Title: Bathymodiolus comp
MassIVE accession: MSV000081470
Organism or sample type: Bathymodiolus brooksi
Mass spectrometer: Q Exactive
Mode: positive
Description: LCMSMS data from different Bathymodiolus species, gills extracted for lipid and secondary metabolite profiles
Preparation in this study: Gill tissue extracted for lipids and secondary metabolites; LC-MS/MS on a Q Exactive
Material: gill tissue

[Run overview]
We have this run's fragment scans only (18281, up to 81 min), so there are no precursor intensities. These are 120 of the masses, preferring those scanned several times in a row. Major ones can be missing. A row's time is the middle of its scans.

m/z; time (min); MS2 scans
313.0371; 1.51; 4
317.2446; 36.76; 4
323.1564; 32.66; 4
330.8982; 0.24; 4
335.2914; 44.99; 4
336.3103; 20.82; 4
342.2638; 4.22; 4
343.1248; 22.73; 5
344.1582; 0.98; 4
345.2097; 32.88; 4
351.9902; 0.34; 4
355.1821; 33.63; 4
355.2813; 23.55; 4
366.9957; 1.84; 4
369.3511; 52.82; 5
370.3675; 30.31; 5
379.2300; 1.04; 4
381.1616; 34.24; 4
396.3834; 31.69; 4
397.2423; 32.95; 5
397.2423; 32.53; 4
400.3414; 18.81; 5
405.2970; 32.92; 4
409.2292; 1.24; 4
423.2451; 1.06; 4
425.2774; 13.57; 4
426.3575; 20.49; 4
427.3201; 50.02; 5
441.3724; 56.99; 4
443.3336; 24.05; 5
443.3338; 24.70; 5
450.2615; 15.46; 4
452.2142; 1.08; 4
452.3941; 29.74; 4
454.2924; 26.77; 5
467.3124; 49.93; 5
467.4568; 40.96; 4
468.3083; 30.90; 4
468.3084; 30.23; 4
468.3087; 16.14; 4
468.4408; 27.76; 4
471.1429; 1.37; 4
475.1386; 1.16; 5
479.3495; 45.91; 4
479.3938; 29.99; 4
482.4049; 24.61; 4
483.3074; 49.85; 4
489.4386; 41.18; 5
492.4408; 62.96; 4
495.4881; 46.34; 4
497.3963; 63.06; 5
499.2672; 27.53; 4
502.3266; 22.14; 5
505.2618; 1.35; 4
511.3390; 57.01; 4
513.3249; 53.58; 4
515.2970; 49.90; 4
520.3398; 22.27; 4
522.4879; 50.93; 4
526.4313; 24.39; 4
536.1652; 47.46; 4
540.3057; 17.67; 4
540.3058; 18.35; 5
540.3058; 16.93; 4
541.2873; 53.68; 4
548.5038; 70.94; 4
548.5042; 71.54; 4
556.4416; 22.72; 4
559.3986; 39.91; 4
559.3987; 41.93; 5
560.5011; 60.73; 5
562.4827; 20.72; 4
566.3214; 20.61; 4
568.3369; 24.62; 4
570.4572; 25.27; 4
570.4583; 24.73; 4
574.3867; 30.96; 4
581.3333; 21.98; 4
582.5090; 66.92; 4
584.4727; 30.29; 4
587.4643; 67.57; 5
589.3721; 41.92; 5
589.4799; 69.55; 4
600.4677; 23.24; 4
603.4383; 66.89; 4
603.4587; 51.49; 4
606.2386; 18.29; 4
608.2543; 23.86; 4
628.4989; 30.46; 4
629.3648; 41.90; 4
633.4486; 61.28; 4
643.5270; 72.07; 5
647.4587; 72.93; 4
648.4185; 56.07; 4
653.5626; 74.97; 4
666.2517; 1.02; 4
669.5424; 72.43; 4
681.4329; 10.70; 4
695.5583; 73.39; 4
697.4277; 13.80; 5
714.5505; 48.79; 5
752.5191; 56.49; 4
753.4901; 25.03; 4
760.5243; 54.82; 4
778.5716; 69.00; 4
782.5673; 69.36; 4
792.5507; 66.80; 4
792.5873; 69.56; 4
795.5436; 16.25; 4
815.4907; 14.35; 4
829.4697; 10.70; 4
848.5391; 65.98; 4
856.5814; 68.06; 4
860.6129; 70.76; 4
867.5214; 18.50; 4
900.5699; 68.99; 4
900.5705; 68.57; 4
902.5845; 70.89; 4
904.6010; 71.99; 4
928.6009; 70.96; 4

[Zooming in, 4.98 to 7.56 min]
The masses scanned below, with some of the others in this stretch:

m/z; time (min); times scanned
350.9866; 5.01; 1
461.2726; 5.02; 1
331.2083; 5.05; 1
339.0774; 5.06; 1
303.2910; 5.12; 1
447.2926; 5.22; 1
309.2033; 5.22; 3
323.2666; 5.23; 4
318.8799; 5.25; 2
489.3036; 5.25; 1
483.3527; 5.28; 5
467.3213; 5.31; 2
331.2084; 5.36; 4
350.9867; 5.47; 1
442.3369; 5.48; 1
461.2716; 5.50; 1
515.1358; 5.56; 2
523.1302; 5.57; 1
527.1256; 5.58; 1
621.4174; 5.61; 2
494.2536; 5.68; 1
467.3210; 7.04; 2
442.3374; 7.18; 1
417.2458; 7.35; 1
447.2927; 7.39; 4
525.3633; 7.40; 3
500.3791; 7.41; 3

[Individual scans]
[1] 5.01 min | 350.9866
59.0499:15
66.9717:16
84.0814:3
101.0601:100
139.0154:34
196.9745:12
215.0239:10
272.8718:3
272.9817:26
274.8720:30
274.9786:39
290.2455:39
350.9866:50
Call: Best ion formula, uncertain: C9H18Cl3NaO4P+. The selected precursor is its M+2 isotope peak.

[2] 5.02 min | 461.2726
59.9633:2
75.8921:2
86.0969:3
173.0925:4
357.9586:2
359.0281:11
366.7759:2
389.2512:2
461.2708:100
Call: Low-mass fragments fit 173.0925 C7H13N2O3+, 86.0969 C5H12N+.

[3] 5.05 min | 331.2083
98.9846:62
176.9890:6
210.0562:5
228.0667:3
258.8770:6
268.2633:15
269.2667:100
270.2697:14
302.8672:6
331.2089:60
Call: Best ion formula, uncertain: C15H32NaO6+. This ion alone may not settle the call. Some main peaks are unassigned, so the spectrum may be mixed.

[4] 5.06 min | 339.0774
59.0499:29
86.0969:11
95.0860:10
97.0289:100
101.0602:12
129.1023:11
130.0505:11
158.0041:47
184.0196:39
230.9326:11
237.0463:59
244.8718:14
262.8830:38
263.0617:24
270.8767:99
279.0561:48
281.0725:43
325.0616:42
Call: Mass differences fit C2H4O2 to 279.0561. Low-mass fragments fit 130.0505 C5H8NO3+, 129.1023 C6H13N2O+, 101.0602 C5H9O2+, 97.0289 C5H5O2+, 95.0860 C7H11+, 86.0969 C5H12N+.

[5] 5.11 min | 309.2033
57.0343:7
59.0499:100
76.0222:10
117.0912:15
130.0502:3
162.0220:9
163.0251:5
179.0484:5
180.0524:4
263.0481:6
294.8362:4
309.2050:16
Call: Best ion formula, uncertain: C16H30NaO4+. This spectrum alone may not be enough to confirm it. Estimated probability 0.65.
Assigned peaks:
  57.0343: C3H5O+
  59.0499: C3H7O+
  117.0912: C6H13O2+
  309.2050: C16H30NaO4+ precursor

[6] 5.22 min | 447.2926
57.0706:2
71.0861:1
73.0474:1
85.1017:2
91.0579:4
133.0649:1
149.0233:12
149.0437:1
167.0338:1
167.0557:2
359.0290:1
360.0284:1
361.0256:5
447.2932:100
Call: The ion is C21H44NaO8+. This ion alone may not settle the call.

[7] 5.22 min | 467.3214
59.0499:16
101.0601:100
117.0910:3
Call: Best ion formula, uncertain: C23H47O9+. Estimated probability 0.52.
Possible structures for C23H46O9 [M+H]+ (probability):
  CC(=O)OC(C)COC(C)COC(C)COC(C)COC(C)COC(C)COC(C)CO (in silico): 0.11
  none of these: 0.89
Assigned peaks:
  59.0499: C3H7O+
  101.0601: C5H9O2+

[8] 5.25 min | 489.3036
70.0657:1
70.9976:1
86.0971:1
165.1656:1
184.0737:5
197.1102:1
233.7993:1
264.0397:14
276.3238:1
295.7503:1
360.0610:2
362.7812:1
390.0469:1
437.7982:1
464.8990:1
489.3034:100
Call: Low-mass fragments fit 86.0971 C5H12N+, 70.0657 C4H8N+.

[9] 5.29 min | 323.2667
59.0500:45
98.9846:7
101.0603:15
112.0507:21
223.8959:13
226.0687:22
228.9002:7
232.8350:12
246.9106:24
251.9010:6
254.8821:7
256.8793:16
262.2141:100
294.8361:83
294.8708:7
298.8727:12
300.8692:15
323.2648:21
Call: Best ion formula, uncertain: C17H36N2NaO2+.

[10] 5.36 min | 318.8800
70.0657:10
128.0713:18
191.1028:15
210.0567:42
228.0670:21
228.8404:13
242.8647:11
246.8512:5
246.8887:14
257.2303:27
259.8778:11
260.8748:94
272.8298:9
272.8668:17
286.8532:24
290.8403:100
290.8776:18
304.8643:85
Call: Reads as inorganic or metal-containing ion. Estimated probability 0.80.

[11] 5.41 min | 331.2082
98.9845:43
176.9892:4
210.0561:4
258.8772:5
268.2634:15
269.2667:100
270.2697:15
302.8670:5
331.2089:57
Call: The ion is C15H32NaO6+. This ion alone may not settle the call. Some main peaks are unassigned, so the spectrum may be mixed.

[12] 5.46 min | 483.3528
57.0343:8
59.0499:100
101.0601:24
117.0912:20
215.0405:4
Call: Tentatively PPG (8), CC(O)COC(C)COC(C)COC(C)COC(C)COC(C)COC(C)COC(C)CO (C24H50O9, [M+H]+). Estimated probability 0.58.
Possible structures for C24H50O9 [M+H]+ (probability):
  PPG (8), CC(O)COC(C)COC(C)COC(C)COC(C)COC(C)COC(C)COC(C)CO: 0.58
  none of these: 0.42
Assigned peaks:
  57.0343: C3H5O+
  59.0499: C3H7O+
  101.0601: C5H9O2+
  117.0912: C6H13O2+
  215.0405: C5H11O9+

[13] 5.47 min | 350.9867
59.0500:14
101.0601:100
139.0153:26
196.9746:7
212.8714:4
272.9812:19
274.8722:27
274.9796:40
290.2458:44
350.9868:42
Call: Best ion formula, uncertain: C9H18Cl3NaO4P+. The selected precursor is its M+2 isotope peak.

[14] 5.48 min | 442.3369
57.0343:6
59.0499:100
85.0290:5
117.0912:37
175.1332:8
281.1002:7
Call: Likely PPG (7), CC(O)COC(C)COC(C)COC(C)COC(C)COC(C)COC(C)CO (C21H44O8, [M+NH4]+). Estimated probability 0.83.
Possible structures for C21H44O8 [M+NH4]+ (probability):
  PPG (7), CC(O)COC(C)COC(C)COC(C)COC(C)COC(C)COC(C)CO: 0.83
  CC(O)COCC(C)OCC(C)OCC(C)OCC(C)OCC(C)OCC(C)O: 0.03
  none of these: 0.14
Assigned peaks:
  57.0343: C3H5O+
  59.0499: C3H7O+
  85.0290: C4H5O2+
  117.0912: C6H13O2+
  175.1332: C9H19O3+

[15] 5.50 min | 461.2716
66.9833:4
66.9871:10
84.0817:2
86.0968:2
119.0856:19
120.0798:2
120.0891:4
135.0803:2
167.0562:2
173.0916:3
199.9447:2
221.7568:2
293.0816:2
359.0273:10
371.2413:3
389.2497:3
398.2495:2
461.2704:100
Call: Low-mass fragments fit 135.0803 C9H11O+, 119.0856 C9H11+, 86.0968 C5H12N+.

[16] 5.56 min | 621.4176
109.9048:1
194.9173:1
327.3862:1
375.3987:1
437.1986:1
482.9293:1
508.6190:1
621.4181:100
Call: The ion is C30H62NaO11+. This ion alone may not settle the call.

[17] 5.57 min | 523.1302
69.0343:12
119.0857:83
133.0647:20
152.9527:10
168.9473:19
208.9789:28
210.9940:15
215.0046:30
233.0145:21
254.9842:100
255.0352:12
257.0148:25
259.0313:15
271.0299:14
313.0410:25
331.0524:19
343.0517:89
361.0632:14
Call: Candidate ion formulas, none certain: C24H28ClN2O7S+ 0.09. Low-mass fragments fit 133.0647 C9H9O+, 119.0857 C9H11+.

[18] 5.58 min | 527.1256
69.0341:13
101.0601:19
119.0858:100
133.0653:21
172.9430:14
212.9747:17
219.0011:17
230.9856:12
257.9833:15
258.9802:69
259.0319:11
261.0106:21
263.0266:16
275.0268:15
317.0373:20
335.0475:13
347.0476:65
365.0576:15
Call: Low-mass fragments fit 119.0858 C9H11+, 101.0601 C5H9O2+, 69.0341 C4H5O+.

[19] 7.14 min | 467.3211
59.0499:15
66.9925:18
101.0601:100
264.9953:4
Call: Best ion formula, uncertain: C23H47O9+. Estimated probability 0.52.
Possible structures for C23H46O9 [M+H]+ (probability):
  CC(=O)OC(C)COC(C)COC(C)COC(C)COC(C)COC(C)COC(C)CO (in silico): 0.11
  none of these: 0.89
Assigned peaks:
  59.0499: C3H7O+
  101.0601: C5H9O2+

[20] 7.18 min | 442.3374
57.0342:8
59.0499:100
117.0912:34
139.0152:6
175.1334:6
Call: Likely PPG (7), CC(O)COC(C)COC(C)COC(C)COC(C)COC(C)COC(C)CO (C21H44O8, [M+NH4]+). Estimated probability 0.83.
Possible structures for C21H44O8 [M+NH4]+ (probability):
  PPG (7), CC(O)COC(C)COC(C)COC(C)COC(C)COC(C)COC(C)CO: 0.83
  CC(O)COCC(C)OCC(C)OCC(C)OCC(C)OCC(C)OCC(C)O: 0.03
  none of these: 0.14
Assigned peaks:
  57.0342: C3H5O+
  59.0499: C3H7O+
  117.0912: C6H13O2+
  175.1334: C9H19O3+

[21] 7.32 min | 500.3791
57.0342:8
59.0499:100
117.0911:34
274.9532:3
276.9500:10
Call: Likely PPG (8), CC(O)COC(C)COC(C)COC(C)COC(C)COC(C)COC(C)COC(C)CO (C24H50O9, [M+NH4]+). Estimated probability 0.71.
Possible structures for C24H50O9 [M+NH4]+ (probability):
  PPG (8), CC(O)COC(C)COC(C)COC(C)COC(C)COC(C)COC(C)COC(C)CO: 0.71
  CC(O)COC(C)COC(C)COC(C)COCC(C)OCC(C)OCC(C)OCC(C)O: 0.06
  none of these: 0.23
Assigned peaks:
  57.0342: C3H5O+
  59.0499: C3H7O+
  117.0911: C6H13O2+

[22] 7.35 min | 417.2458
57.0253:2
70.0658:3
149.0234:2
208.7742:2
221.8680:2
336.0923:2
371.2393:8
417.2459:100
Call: Low-mass fragments fit 149.0234 C8H5O3+, 70.0658 C4H8N+.

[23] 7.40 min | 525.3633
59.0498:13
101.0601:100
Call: Best ion formula, uncertain: C26H53O10+. Estimated probability 0.90.
Assigned peaks:
  59.0498: C3H7O+
  101.0601: C5H9O2+

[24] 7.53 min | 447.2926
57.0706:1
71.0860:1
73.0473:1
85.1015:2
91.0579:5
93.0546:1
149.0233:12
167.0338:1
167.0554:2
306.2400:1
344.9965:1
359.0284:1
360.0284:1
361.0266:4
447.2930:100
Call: The ion is C21H44NaO8+. This ion alone may not settle the call.

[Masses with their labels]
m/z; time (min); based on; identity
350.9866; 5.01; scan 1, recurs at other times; perhaps an isotope peak of C9H18Cl3NaO4P+ (perhaps background, or a peak's tail)
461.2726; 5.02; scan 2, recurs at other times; no label (perhaps background, or a peak's tail)
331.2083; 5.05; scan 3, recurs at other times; tentatively C15H32NaO6+ (the spectrum may be mixed) (perhaps background, or a peak's tail)
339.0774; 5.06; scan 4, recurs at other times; no label (perhaps background, or a peak's tail)
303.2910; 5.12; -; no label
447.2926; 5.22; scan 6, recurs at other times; probably C21H44NaO8+ (perhaps background, or a peak's tail)
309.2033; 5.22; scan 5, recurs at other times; tentatively C16H30NaO4+ (perhaps background, or a peak's tail)
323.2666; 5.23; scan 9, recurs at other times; tentatively C17H36N2NaO2+ (perhaps background, or a peak's tail)
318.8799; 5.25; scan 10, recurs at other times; probably an inorganic or metal-containing ion (perhaps background, or a peak's tail)
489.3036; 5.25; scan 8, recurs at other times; no label (perhaps background, or a peak's tail)
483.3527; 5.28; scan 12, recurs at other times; tentatively PPG (8), C24H50O9 [M+H]+, usually a lab contaminant (perhaps background, or a peak's tail)
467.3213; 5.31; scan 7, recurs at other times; tentatively C23H47O9+ (perhaps background, or a peak's tail)
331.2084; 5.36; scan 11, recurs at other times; probably C15H32NaO6+ (the spectrum may be mixed) (perhaps background, or a peak's tail)
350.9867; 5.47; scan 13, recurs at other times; perhaps an isotope peak of C9H18Cl3NaO4P+ (perhaps background, or a peak's tail)
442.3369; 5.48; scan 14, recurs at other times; likely PPG (7), C21H44O8 [M+NH4]+, usually a lab contaminant (perhaps background, or a peak's tail)
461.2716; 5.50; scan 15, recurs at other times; no label (perhaps background, or a peak's tail)
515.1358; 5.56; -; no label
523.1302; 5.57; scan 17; no label
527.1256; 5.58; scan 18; no label
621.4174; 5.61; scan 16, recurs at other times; probably C30H62NaO11+ (perhaps background, or a peak's tail)
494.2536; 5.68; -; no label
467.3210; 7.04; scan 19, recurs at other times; tentatively C23H47O9+ (perhaps background, or a peak's tail)
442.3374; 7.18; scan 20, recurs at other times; likely PPG (7), C21H44O8 [M+NH4]+, usually a lab contaminant (perhaps background, or a peak's tail)
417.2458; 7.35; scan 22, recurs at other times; no label (perhaps background, or a peak's tail)
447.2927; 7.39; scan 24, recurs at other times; probably C21H44NaO8+ (perhaps background, or a peak's tail)
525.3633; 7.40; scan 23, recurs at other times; tentatively C26H53O10+ (perhaps background, or a peak's tail)
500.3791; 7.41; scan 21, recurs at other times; likely PPG (8), C24H50O9 [M+NH4]+, usually a lab contaminant (perhaps background, or a peak's tail)